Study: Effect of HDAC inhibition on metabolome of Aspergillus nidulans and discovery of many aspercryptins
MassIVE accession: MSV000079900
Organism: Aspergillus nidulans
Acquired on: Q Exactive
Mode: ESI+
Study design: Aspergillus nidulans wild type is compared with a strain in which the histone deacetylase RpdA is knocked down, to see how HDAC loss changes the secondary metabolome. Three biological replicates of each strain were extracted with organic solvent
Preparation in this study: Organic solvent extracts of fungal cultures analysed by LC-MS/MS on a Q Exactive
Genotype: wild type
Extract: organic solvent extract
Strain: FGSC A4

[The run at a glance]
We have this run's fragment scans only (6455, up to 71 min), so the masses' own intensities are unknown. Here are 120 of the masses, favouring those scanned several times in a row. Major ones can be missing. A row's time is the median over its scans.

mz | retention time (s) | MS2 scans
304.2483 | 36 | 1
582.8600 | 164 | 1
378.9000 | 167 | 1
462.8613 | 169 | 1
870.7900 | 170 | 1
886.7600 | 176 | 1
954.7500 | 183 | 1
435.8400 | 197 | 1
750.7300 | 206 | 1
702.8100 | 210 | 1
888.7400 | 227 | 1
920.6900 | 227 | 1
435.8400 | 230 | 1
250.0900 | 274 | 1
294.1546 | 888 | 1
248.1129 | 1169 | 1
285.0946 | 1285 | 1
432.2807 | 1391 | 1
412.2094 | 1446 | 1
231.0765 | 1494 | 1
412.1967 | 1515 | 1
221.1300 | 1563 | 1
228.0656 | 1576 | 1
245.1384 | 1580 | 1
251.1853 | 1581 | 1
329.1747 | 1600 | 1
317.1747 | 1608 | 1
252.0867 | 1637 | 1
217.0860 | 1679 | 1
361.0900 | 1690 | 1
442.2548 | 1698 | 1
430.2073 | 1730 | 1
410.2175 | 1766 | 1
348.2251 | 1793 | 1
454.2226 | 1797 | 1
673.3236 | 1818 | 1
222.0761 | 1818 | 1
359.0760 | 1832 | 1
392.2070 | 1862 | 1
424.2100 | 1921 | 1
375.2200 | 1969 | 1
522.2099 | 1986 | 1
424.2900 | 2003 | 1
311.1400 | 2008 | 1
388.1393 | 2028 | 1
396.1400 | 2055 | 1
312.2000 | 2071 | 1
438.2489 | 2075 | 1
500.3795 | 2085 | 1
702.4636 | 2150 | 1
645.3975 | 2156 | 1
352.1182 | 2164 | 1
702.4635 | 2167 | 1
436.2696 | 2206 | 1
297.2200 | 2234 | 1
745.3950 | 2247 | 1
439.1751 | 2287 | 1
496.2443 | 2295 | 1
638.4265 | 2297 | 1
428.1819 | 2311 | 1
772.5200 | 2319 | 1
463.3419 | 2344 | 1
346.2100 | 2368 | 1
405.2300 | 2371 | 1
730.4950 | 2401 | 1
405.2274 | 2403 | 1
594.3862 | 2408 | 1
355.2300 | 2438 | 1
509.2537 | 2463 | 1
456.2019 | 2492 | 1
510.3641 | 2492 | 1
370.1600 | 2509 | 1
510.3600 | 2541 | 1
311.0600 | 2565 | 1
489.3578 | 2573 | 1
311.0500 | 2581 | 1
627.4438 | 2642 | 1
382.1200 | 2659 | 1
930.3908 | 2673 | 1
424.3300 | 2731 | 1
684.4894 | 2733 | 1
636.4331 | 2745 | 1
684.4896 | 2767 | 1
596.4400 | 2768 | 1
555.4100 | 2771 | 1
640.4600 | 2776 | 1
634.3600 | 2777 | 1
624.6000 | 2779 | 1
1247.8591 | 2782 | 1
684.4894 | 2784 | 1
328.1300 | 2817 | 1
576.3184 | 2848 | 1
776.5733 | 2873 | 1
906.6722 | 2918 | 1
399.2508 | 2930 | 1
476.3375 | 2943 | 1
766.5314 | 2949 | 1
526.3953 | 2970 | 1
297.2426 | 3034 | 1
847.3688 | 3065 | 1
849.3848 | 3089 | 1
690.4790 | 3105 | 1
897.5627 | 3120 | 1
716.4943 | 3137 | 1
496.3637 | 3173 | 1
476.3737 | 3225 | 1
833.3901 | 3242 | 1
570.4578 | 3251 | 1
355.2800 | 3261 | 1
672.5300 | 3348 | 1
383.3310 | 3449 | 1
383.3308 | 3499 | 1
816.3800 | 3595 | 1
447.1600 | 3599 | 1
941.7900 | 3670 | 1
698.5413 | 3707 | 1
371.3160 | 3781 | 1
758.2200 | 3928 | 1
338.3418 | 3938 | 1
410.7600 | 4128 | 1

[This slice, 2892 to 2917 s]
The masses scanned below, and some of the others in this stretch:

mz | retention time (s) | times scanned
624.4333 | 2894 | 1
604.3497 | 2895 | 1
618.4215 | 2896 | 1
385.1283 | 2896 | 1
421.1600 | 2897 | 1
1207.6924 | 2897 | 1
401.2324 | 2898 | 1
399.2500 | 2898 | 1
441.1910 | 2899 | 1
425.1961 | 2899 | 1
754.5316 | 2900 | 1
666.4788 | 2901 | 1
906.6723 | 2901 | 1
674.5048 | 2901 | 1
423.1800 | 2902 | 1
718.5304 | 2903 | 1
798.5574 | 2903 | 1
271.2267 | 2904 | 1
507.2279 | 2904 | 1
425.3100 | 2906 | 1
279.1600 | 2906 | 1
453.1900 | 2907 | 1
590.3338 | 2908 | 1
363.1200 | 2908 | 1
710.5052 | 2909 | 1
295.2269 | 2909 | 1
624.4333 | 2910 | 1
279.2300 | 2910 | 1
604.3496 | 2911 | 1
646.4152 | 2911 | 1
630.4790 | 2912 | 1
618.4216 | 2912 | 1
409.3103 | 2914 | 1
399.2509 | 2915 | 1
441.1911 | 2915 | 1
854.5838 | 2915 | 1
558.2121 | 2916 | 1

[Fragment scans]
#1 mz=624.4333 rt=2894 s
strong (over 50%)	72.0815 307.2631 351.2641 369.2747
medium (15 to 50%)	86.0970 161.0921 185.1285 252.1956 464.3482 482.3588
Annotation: Tentatively emericellamide F, CCCCCCCCC(C)C1CC(=O)NCC(=O)NC(C(C)C)C(=O)NC(CC(C)C)C(=O)NC(C)C(=O)NC(C)C(=O)O1 or a related isomer (C32H57N5O7, [M+H]+). Estimated probability 0.51.
Assigned peaks:
- 72.0815: C4H10N+
- 86.0970: C5H12N+
- 161.0921: C6H13N2O3+
- 185.1285: C9H17N2O2+
- 252.1956: C15H26NO2+
- 307.2631: C20H35O2+
- 369.2747: C20H37N2O4+
- 464.3482: C26H46N3O4+
- 482.3588: C26H48N3O5+
Ranked candidates for C32H57N5O7 [M+H]+:
- emericellamide F, CCCCCCCCC(C)C1CC(=O)NCC(=O)NC(C(C)C)C(=O)NC(CC(C)C)C(=O)NC(C)C(=O)NC(C)C(=O)O1: 24%
- emericellamide E, CCCCCCCCCC1OC(=O)C(C)NC(=O)C(C)NC(=O)C(CC(C)C)NC(=O)C(C(C)C)NC(=O)CNC(=O)C1C: 11%
- not listed: 65%

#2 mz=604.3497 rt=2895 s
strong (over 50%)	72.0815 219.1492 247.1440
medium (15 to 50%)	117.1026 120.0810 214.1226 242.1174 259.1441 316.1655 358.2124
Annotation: Tentatively Nidulanin A, C=CC(C)(C)Nc1ccccc1C(=O)CC1NC(=O)C(C(C)C)NC(=O)C(C(C)C)NC(=O)C(Cc2ccccc2)NC1=O or a related isomer (C34H45N5O5, [M+H]+). Estimated probability 0.57.
Assigned peaks:
- 72.0815: C4H10N+
- 117.1026: C5H13N2O+
- 120.0810: C8H10N+
- 214.1226: C14H16NO+
- 219.1492: C13H19N2O+
- 242.1174: C15H16NO2+
- 247.1440: C14H19N2O2+
- 259.1441: C15H19N2O2+
- 316.1655: C17H22N3O3+
- 358.2124: C20H28N3O3+

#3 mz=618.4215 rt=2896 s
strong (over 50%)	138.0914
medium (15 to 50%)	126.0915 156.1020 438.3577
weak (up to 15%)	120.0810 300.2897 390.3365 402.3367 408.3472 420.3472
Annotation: Likely the lipid HexCer 26:2;O4 (C32H59NO10, [M+H]+). Estimated probability 0.83.
Assigned peaks:
- 120.0810: C8H10N+
- 126.0915: C7H12NO+
- 138.0914: C8H12NO+
- 156.1020: C8H14NO2+
- 300.2897: C18H38NO2+
- 390.3365: C25H44NO2+
- 408.3472: C25H46NO3+
- 420.3472: C26H46NO3+
- 438.3577: C26H48NO4+

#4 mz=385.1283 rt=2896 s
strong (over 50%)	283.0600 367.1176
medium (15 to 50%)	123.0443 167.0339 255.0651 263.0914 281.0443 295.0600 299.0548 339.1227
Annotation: The ion is C21H21O7+. Estimated probability 1.00.
Assigned peaks:
- 123.0443: C7H7O2+
- 167.0339: C8H7O4+
- 255.0651: C15H11O4+
- 263.0914: C14H15O5+
- 281.0443: C16H9O5+
- 283.0600: C16H11O5+
- 295.0600: C17H11O5+
- 299.0548: C16H11O6+
- 339.1227: C20H19O5+
- 367.1176: C21H19O6+

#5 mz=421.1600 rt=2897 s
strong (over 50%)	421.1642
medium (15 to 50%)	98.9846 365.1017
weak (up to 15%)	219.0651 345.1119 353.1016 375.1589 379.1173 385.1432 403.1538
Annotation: No confident match or formula.

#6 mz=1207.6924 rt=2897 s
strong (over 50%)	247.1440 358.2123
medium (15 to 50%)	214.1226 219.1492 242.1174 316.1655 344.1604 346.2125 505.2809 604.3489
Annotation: Tentatively Nidulanin A, C=CC(C)(C)Nc1ccccc1C(=O)CC1NC(=O)C(C(C)C)NC(=O)C(C(C)C)NC(=O)C(Cc2ccccc2)NC1=O or a related isomer (C34H45N5O5, [2M+H]+). This ion alone may not settle the call. Estimated probability 0.52.
Assigned peaks:
- 214.1226: C14H16NO+
- 219.1492: C13H19N2O+
- 242.1174: C15H16NO2+
- 247.1440: C14H19N2O2+
- 316.1655: C17H22N3O3+

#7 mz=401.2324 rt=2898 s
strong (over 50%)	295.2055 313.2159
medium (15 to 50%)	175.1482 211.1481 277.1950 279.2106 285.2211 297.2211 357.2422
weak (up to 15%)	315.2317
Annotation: The ion is C24H33O5+. Estimated probability 1.00. Likely class: Steroids and steroid derivatives.
Assigned peaks:
- 175.1482: C13H19+
- 211.1481: C16H19+
- 277.1950: C21H25+
- 279.2106: C21H27+
- 285.2211: C20H29O+
- 295.2055: C21H27O+
- 297.2211: C21H29O+
- 313.2159: C21H29O2+
- 315.2317: C21H31O2+
- 357.2422: C23H33O3+

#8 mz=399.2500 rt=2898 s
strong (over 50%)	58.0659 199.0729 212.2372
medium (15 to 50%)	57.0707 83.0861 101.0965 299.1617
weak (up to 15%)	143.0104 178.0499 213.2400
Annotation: Tentatively Tri(butoxyethyl)phosphate, CCCCOCCOP(=O)(OCCOCCCC)OCCOCCCC (C18H39O7P, [M+H]+). Estimated probability 0.61. Likely class: Organic phosphoric acids and derivatives.
Assigned peaks:
- 57.0707: C4H9+
- 83.0861: C6H11+
- 101.0965: C6H13O+
- 143.0104: C2H8O5P+
- 199.0729: C6H16O5P+
- 299.1617: C12H28O6P+
Ranked candidates for C18H39O7P [M+H]+:
- Tri(butoxyethyl)phosphate, CCCCOCCOP(=O)(OCCOCCCC)OCCOCCCC: 61%
- tris[2-(2-methylpropoxy)ethyl] phosphate, CC(C)COCCOP(=O)(OCCOCC(C)C)OCCOCC(C)C: 5%
- tris(2-butan-2-yloxyethyl) phosphate, CCC(C)OCCOP(=O)(OCCOC(C)CC)OCCOC(C)CC: 4%
- not listed: 30%

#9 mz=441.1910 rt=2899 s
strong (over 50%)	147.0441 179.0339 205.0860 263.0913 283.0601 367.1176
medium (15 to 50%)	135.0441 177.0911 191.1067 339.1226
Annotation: Ion C25H29O7+, likely [M+H]+ of C25H28O7; structure open. Estimated probability 0.92.
Assigned peaks:
- 135.0441: C8H7O2+
- 147.0441: C9H7O2+
- 177.0911: C11H13O2+
- 179.0339: C9H7O4+
- 191.1067: C12H15O2+
- 205.0860: C12H13O3+
- 263.0913: C14H15O5+
- 283.0601: C16H11O5+
- 339.1226: C20H19O5+
- 367.1176: C21H19O6+

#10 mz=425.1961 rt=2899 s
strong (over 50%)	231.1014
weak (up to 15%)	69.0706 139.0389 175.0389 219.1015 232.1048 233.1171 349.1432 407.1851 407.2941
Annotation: The ion is C25H29O6+. Estimated probability 0.99.
Assigned peaks:
- 69.0706: C5H9+
- 139.0389: C7H7O3+
- 175.0389: C10H7O3+
- 219.1015: C13H15O3+
- 231.1014: C14H15O3+
- 233.1171: C14H17O3+
- 349.1432: C22H21O4+
- 407.1851: C25H27O5+

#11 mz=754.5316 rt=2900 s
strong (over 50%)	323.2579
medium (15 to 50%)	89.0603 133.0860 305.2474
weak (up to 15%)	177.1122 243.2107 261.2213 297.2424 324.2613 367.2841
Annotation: Ion C38H76NO13+, likely [M+NH4]+ of C38H72O13; structure open. Estimated probability 0.81.
Assigned peaks:
- 89.0603: C4H9O2+
- 133.0860: C6H13O3+
- 177.1122: C8H17O4+
- 243.2107: C18H27+
- 261.2213: C18H29O+
- 297.2424: C18H33O3+
- 305.2474: C20H33O2+
- 323.2579: C20H35O3+
- 367.2841: C22H39O4+

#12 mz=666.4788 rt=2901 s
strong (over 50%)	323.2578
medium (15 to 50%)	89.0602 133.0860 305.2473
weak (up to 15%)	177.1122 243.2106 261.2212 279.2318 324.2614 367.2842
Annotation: Tentative composition C34H68NO11+. Estimated probability 0.74.
Assigned peaks:
- 89.0602: C4H9O2+
- 133.0860: C6H13O3+
- 177.1122: C8H17O4+
- 243.2106: C18H27+
- 261.2212: C18H29O+
- 305.2473: C20H33O2+
- 323.2578: C20H35O3+
Ranked candidates for C34H64O11 [M+NH4]+:
- O=CCCCCCCCC=CCCCCCCCC(=O)OCCOCCOCCOCCOCCOCCOCCOCCO (in silico): 7%
- CCCCCC1OC1CC=CCCCCCCCC(=O)OCCOCCOCCOCCOCCOCCOCCOCCO (in silico): 4%
- not listed: 89%

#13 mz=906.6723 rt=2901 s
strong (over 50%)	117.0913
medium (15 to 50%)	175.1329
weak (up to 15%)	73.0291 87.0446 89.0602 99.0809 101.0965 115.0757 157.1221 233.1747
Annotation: Likely CC(O)COC(C)COC(C)COC(C)COC(C)COC(C)COC(C)COC(C)COC(C)COC(C)COC(C)COC(C)COC(C)COC(C)COC(C)CO (C45H92O16, [M+NH4]+). Estimated probability 0.77. Likely class: Organooxygen compounds.
Assigned peaks:
- 87.0446: C4H7O2+
- 99.0809: C6H11O+
- 115.0757: C6H11O2+
- 117.0913: C6H13O2+
- 175.1329: C9H19O3+
- 233.1747: C12H25O4+
Ranked candidates for C45H92O16 [M+NH4]+:
- CC(O)COC(C)COC(C)COC(C)COC(C)COC(C)COC(C)COC(C)COC(C)COC(C)COC(C)COC(C)COC(C)COC(C)COC(C)CO: 77%
- not listed: 23%

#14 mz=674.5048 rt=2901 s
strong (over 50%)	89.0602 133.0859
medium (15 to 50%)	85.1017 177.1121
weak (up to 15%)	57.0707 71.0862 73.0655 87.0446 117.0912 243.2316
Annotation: Tentatively CCCCCCCCCCCOCCOCCOCCOCCOCCOCCOCCOCCOCCOCCOCCO or a related isomer (C33H68O12, [M+NH4]+). Estimated probability 0.61. Likely class: Organooxygen compounds.
Assigned peaks:
- 57.0707: C4H9+
- 71.0862: C5H11+
- 73.0655: C4H9O+
- 85.1017: C6H13+
- 87.0446: C4H7O2+
- 89.0602: C4H9O2+
- 117.0912: C6H13O2+
- 133.0859: C6H13O3+
- 177.1121: C8H17O4+
- 243.2316: C15H31O2+

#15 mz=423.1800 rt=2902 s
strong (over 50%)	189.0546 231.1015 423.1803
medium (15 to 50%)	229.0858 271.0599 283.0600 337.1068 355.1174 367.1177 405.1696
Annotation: Ion C25H27O6+, likely [M+H]+ of C25H26O6; structure open. Estimated probability 0.91.
Assigned peaks:
- 189.0546: C11H9O3+
- 229.0858: C14H13O3+
- 231.1015: C14H15O3+
- 271.0599: C15H11O5+
- 283.0600: C16H11O5+
- 337.1068: C20H17O5+
- 355.1174: C20H19O6+
- 367.1177: C21H19O6+
- 405.1696: C25H25O5+
- 423.1803: precursor

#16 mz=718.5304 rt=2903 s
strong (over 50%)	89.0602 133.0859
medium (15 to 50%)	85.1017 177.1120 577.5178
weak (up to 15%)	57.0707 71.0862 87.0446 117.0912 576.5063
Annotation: The ion is C35H76NO13+. Estimated probability 1.00. Likely class: Organooxygen compounds.
Assigned peaks:
- 57.0707: C4H9+
- 71.0862: C5H11+
- 85.1017: C6H13+
- 87.0446: C4H7O2+
- 89.0602: C4H9O2+
- 117.0912: C6H13O2+
- 133.0859: C6H13O3+
- 177.1120: C8H17O4+

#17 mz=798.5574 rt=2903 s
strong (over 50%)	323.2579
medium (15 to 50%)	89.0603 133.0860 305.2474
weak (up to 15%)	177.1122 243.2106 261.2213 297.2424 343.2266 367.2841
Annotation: Ion C40H80NO14+, likely [M+NH4]+ of C40H76O14; structure open. Estimated probability 0.77.
Assigned peaks:
- 89.0603: C4H9O2+
- 133.0860: C6H13O3+
- 177.1122: C8H17O4+
- 243.2106: C18H27+
- 261.2213: C18H29O+
- 297.2424: C18H33O3+
- 305.2474: C20H33O2+
- 323.2579: C20H35O3+
- 343.2266: C22H31O3+
- 367.2841: C22H39O4+

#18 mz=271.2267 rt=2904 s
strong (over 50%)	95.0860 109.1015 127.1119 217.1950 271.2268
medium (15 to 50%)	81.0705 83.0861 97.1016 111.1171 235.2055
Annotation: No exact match. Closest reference: 12-Hydroxy lauric acid, O=C(O)CCCCCCCCCCCO ([M+H]+ 217.1798), shifted by +54.0470 (+C4H6). So [M+H]+ of C16H30O3. Treat the relationship as a lead only.
Assigned peaks:
- 81.0705: C6H9+
- 83.0861: C6H11+
- 95.0860: C7H11+
- 97.1016: C7H13+
- 109.1015: C8H13+
- 111.1171: C8H15+
- 127.1119: C8H15O+
- 217.1950: C16H25+
- 235.2055: C16H27O+
- 271.2268: precursor

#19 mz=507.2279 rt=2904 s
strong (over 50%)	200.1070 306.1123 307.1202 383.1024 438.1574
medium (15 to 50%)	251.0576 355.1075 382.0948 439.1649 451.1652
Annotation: Ion C32H31N2O4+, likely [M+H]+ of C32H30N2O4; structure open. Estimated probability 0.99.
Assigned peaks:
- 200.1070: C13H14NO+
- 251.0576: C15H9NO3+•
- 306.1123: C19H16NO3+
- 307.1202: C19H17NO3+•
- 355.1075: C22H15N2O3+
- 382.0948: C23H14N2O4+•
- 383.1024: C23H15N2O4+
- 438.1574: C27H22N2O4+•
- 439.1649: C27H23N2O4+
- 451.1652: C28H23N2O4+
Ranked candidates for C32H30N2O4 [M+H]+:
- Asterriquinone CT5, CC(C)=CCc1[nH]c2ccccc2c1C1=C(O)C(=O)C(c2c(CC=C(C)C)[nH]c3ccccc23)=C(O)C1=O: 16%
- CC(C)=CCc1ccc2c(C3=C(O)C(=O)C(c4c(CC=C(C)C)[nH]c5ccccc45)=C(O)C3=O)c[nH]c2c1: 7%
- Demethylasterriquinone B1, C=CC(C)(C)c1[nH]c2ccccc2c1C1=C(O)C(=O)C(c2c[nH]c3c(CC=C(C)C)cccc23)=C(O)C1=O: 4%
- not listed: 73%

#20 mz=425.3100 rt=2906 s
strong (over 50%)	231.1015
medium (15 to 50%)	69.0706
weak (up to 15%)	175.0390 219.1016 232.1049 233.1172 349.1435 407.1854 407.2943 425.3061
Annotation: Fragments with one fitting formula: 69.0706 C5H9+. Candidate ion formulas, none certain: C21H45O8+, score 0.53. Top candidate: [M+H]+ of C21H44O8.

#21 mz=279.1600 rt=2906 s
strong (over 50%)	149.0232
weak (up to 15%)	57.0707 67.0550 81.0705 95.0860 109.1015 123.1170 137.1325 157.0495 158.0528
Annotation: Ion C16H23O4+, likely [M+H]+ of C16H22O4; structure open. Estimated probability 0.97. Likely class: Benzene and substituted derivatives.
Assigned peaks:
- 57.0707: C4H9+
- 81.0705: C6H9+
- 95.0860: C7H11+
- 109.1015: C8H13+
- 123.1170: C9H15+
- 149.0232: C8H5O3+

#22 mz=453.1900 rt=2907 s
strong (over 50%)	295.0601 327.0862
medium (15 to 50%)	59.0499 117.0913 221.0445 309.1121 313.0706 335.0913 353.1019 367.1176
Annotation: Tentative composition C26H29O7+. Estimated probability 0.58.
Assigned peaks:
- 59.0499: C3H7O+
- 117.0913: C6H13O2+
- 221.0445: C11H9O5+
- 295.0601: C17H11O5+
- 309.1121: C19H17O4+
- 313.0706: C17H13O6+
- 327.0862: C18H15O6+
- 335.0913: C20H15O5+
- 353.1019: C20H17O6+
- 367.1176: C21H19O6+

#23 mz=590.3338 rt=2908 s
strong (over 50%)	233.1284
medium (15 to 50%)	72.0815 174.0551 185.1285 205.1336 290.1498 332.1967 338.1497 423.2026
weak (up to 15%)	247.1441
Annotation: Ion C33H44N5O5+, likely [M+H]+ of C33H43N5O5; structure open. Estimated probability 0.79.
Assigned peaks:
- 72.0815: C4H10N+
- 174.0551: C10H8NO2+
- 185.1285: C9H17N2O2+
- 205.1336: C12H17N2O+
- 233.1284: C13H17N2O2+
- 247.1441: C14H19N2O2+
- 290.1498: C15H20N3O3+
- 332.1967: C18H26N3O3+
- 338.1497: C19H20N3O3+
- 423.2026: C23H27N4O4+

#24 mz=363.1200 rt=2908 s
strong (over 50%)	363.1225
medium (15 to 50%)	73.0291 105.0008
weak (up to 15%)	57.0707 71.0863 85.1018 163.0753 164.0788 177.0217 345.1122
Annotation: Fragments with one fitting formula: 85.1018 C6H13+, 73.0291 C3H5O2+, 71.0863 C5H11+, 57.0707 C4H9+.

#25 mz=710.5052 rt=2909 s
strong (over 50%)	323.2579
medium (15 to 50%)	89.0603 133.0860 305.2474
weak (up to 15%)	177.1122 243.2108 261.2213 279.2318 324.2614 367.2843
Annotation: Ion C36H72NO12+, likely [M+NH4]+ of C36H68O12; structure open. Estimated probability 0.79.
Assigned peaks:
- 89.0603: C4H9O2+
- 133.0860: C6H13O3+
- 177.1122: C8H17O4+
- 243.2108: C18H27+
- 261.2213: C18H29O+
- 305.2474: C20H33O2+
- 323.2579: C20H35O3+
- 367.2843: C22H39O4+

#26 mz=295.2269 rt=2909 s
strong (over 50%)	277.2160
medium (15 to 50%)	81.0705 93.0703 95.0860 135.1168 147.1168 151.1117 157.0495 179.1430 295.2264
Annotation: Ion C18H31O3+, likely [M+H]+ of C18H30O3; structure open. Estimated probability 0.87.
Assigned peaks:
- 81.0705: C6H9+
- 93.0703: C7H9+
- 95.0860: C7H11+
- 135.1168: C10H15+
- 147.1168: C11H15+
- 151.1117: C10H15O+
- 179.1430: C12H19O+
- 277.2160: C18H29O2+
- 295.2264: precursor

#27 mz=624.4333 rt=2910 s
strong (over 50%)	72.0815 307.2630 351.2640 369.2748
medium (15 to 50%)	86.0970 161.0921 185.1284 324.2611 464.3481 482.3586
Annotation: Tentatively emericellamide F, CCCCCCCCC(C)C1CC(=O)NCC(=O)NC(C(C)C)C(=O)NC(CC(C)C)C(=O)NC(C)C(=O)NC(C)C(=O)O1 or a related isomer (C32H57N5O7, [M+H]+). Estimated probability 0.51. Likely class: Peptidomimetics.
Assigned peaks:
- 72.0815: C4H10N+
- 86.0970: C5H12N+
- 161.0921: C6H13N2O3+
- 185.1284: C9H17N2O2+
- 307.2630: C20H35O2+
- 324.2611: C13H34N5O4+
- 369.2748: C20H37N2O4+
- 464.3481: C26H46N3O4+
Ranked candidates for C32H57N5O7 [M+H]+:
- emericellamide F, CCCCCCCCC(C)C1CC(=O)NCC(=O)NC(C(C)C)C(=O)NC(CC(C)C)C(=O)NC(C)C(=O)NC(C)C(=O)O1: 24%
- emericellamide E, CCCCCCCCCC1OC(=O)C(C)NC(=O)C(C)NC(=O)C(CC(C)C)NC(=O)C(C(C)C)NC(=O)CNC(=O)C1C: 11%
- not listed: 65%

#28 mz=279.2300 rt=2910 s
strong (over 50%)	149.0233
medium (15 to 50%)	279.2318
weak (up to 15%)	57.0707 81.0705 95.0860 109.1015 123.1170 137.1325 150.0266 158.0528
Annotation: Tentative composition C18H31O2+. Some main peaks are unassigned, so the spectrum may be mixed.

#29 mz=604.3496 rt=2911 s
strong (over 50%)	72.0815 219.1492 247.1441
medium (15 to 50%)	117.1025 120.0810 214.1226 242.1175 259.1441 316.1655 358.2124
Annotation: Tentatively Nidulanin A, C=CC(C)(C)Nc1ccccc1C(=O)CC1NC(=O)C(C(C)C)NC(=O)C(C(C)C)NC(=O)C(Cc2ccccc2)NC1=O or a related isomer (C34H45N5O5, [M+H]+). Estimated probability 0.57. Likely class: Carboxylic acids and derivatives.
Assigned peaks:
- 72.0815: C4H10N+
- 117.1025: C5H13N2O+
- 120.0810: C8H10N+
- 214.1226: C14H16NO+
- 219.1492: C13H19N2O+
- 242.1175: C15H16NO2+
- 247.1441: C14H19N2O2+
- 259.1441: C15H19N2O2+
- 316.1655: C17H22N3O3+
- 358.2124: C20H28N3O3+

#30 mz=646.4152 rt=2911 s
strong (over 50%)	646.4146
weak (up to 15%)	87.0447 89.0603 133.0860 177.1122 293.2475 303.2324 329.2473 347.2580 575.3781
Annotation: Ion C32H57N5NaO7+, likely [M+Na]+ of C32H57N5O7; structure open. Estimated probability 0.93. Likely class: Peptidomimetics. This ion alone may not settle the call.
Assigned peaks:
- 87.0447: C4H7O2+
- 293.2475: C19H33O2+
- 303.2324: C20H31O2+
- 575.3781: C29H52N4NaO6+
- 646.4146: precursor

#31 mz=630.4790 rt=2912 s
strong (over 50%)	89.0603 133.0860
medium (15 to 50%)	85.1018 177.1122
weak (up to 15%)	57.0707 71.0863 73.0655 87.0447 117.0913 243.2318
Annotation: Tentatively CCCCCCCCCCCOCCOCCOCCOCCOCCOCCOCCOCCOCCOCCO or a related isomer (C31H64O11, [M+NH4]+). Estimated probability 0.60.
Assigned peaks:
- 57.0707: C4H9+
- 71.0863: C5H11+
- 73.0655: C4H9O+
- 85.1018: C6H13+
- 87.0447: C4H7O2+
- 89.0603: C4H9O2+
- 117.0913: C6H13O2+
- 133.0860: C6H13O3+
- 177.1122: C8H17O4+
- 243.2318: C15H31O2+

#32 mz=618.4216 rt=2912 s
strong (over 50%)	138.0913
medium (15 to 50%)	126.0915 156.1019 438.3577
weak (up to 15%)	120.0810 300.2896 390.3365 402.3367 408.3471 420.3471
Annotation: Likely the lipid HexCer 26:2;O4 (C32H59NO10, [M+H]+). Estimated probability 0.83.
Assigned peaks:
- 120.0810: C8H10N+
- 126.0915: C7H12NO+
- 138.0913: C8H12NO+
- 156.1019: C8H14NO2+
- 300.2896: C18H38NO2+
- 390.3365: C25H44NO2+
- 408.3471: C25H46NO3+
- 420.3471: C26H46NO3+
- 438.3577: C26H48NO4+

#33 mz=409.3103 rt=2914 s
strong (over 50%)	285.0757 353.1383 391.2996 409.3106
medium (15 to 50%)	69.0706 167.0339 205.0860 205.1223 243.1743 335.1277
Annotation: Losses from the precursor: H2O to 391.2996. Fragments with one fitting formula: 69.0706 C5H9+.

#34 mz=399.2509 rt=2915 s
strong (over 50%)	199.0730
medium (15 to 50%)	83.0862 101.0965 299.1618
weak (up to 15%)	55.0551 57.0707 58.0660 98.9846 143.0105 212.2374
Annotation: [M+H]+, C18H39O7P, CCCCOCCOP(=O)(OCCOCCCC)OCCOCCCC, Tri(butoxyethyl)phosphate [level 2].
Assigned peaks:
- 57.0707: C4H9+
- 83.0862: C6H11+
- 98.9846: H4O4P+
- 101.0965: C6H13O+
- 143.0105: C2H8O5P+
- 199.0730: C6H16O5P+
- 299.1618: C12H28O6P+

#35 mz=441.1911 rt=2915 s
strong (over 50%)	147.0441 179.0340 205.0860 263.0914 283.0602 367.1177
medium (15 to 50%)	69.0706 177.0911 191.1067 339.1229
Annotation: Ion C25H29O7+, likely [M+H]+ of C25H28O7; structure open. Estimated probability 0.92.
Assigned peaks:
- 69.0706: C5H9+
- 147.0441: C9H7O2+
- 177.0911: C11H13O2+
- 179.0340: C9H7O4+
- 191.1067: C12H15O2+
- 205.0860: C12H13O3+
- 263.0914: C14H15O5+
- 283.0602: C16H11O5+
- 339.1229: C20H19O5+
- 367.1177: C21H19O6+

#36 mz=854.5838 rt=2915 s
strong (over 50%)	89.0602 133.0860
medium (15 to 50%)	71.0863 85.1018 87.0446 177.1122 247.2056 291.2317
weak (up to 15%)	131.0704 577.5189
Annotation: Tentatively CCCCCCCCCc1ccc(OCCOCCOCCOCCOCCOCCOCCOCCOCCOCCOCCOCCOCCOCCO)cc1 or a related isomer (C43H80O15, [M+NH4]+). Estimated probability 0.52.
Assigned peaks:
- 71.0863: C5H11+
- 85.1018: C6H13+
- 87.0446: C4H7O2+
- 89.0602: C4H9O2+
- 131.0704: C6H11O3+
- 133.0860: C6H13O3+
- 177.1122: C8H17O4+
- 247.2056: C17H27O+
- 291.2317: C19H31O2+
- 577.5189: C37H69O4+
Ranked candidates for C43H80O15 [M+NH4]+:
- CCCCCCCCCc1ccc(OCCOCCOCCOCCOCCOCCOCCOCCOCCOCCOCCOCCOCCOCCO)cc1: 33%
- CCC(C)CCC(CC)c1ccc(OCCOCCOCCOCCOCCOCCOCCOCCOCCOCCOCCOCCOCCOCCO)cc1: 6%
- CCCCCCC(C)(C)c1ccc(OCCOCCOCCOCCOCCOCCOCCOCCOCCOCCOCCOCCOCCOCCO)cc1: 4%
- not listed: 57%

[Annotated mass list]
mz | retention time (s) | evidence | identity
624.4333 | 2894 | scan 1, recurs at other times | tentatively emericellamide F or an isomer, C32H57N5O7 [M+H]+ (perhaps background, or a peak's tail)
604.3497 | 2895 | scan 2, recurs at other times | tentatively Nidulanin A or an isomer, C34H45N5O5 [M+H]+ (perhaps background, or a peak's tail)
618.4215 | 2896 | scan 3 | likely HexCer 26:2;O4, C32H59NO10 [M+H]+
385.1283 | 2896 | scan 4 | C21H21O7+
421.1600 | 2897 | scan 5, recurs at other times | unlabelled (perhaps background, or a peak's tail)
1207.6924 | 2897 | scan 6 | tentatively Nidulanin A or an isomer, C34H45N5O5 [2M+H]+
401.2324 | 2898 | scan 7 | C24H33O5+
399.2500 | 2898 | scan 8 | tentatively Tri(butoxyethyl)phosphate, C18H39O7P [M+H]+, usually a lab contaminant
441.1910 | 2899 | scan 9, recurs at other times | probably C25H28O7 [M+H]+ (perhaps background, or a peak's tail)
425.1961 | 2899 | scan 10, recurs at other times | C25H29O6+ (perhaps background, or a peak's tail)
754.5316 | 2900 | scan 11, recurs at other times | probably C38H72O13 [M+NH4]+ (perhaps background, or a peak's tail)
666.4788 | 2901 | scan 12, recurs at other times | tentatively C34H68NO11+ (perhaps background, or a peak's tail)
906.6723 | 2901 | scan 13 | likely CC(O)COC(C)COC(C)COC(C)COC(C)COC(C)COC(C)COC(C)COC(C)COC(C)COC(C)COC(C)COC(C)COC(C)COC(C)CO, C45H92O16 [M+NH4]+, usually a lab contaminant
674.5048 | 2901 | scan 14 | tentatively CCCCCCCCCCCOCCOCCOCCOCCOCCOCCOCCOCCOCCOCCOCCO or an isomer, C33H68O12 [M+NH4]+, usually a lab contaminant
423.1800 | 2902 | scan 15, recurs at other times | probably C25H26O6 [M+H]+ (perhaps background, or a peak's tail)
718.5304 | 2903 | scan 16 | C35H76NO13+
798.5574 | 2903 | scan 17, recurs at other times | probably C40H76O14 [M+NH4]+ (perhaps background, or a peak's tail)
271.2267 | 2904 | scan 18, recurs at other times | probably C16H30O3 [M+H]+ (perhaps background, or a peak's tail)
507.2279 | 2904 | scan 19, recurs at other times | probably C32H30N2O4 [M+H]+ (perhaps background, or a peak's tail)
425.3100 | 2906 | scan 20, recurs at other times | unlabelled (perhaps background, or a peak's tail)
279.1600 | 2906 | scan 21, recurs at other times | probably C16H22O4 [M+H]+ (perhaps background, or a peak's tail)
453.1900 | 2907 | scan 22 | tentatively C26H29O7+
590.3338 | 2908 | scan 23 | probably C33H43N5O5 [M+H]+
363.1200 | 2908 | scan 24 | unlabelled
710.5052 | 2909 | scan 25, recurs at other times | probably C36H68O12 [M+NH4]+ (perhaps background, or a peak's tail)
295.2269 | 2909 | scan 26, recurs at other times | probably C18H30O3 [M+H]+ (perhaps background, or a peak's tail)
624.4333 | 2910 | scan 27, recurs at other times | tentatively emericellamide F or an isomer, C32H57N5O7 [M+H]+ (perhaps background, or a peak's tail)
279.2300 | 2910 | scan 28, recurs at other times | tentatively C18H31O2+ (the spectrum may be mixed) (perhaps background, or a peak's tail)
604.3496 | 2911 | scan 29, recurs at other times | tentatively Nidulanin A or an isomer, C34H45N5O5 [M+H]+ (perhaps background, or a peak's tail)
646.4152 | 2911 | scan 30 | probably C32H57N5O7 [M+Na]+
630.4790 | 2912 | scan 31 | tentatively CCCCCCCCCCCOCCOCCOCCOCCOCCOCCOCCOCCOCCOCCO or an isomer, C31H64O11 [M+NH4]+, usually a lab contaminant
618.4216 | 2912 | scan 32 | likely HexCer 26:2;O4, C32H59NO10 [M+H]+
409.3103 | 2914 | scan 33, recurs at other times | unlabelled (perhaps background, or a peak's tail)
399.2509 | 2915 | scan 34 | putatively Tri(butoxyethyl)phosphate, C18H39O7P [M+H]+, usually a lab contaminant
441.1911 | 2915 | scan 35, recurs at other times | probably C25H28O7 [M+H]+ (perhaps background, or a peak's tail)
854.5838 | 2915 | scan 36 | tentatively CCCCCCCCCc1ccc(OCCOCCOCCOCCOCCOCCOCCOCCOCCOCCOCCOCCOCCOCCO)cc1 or an isomer, C43H80O15 [M+NH4]+, usually a lab contaminant
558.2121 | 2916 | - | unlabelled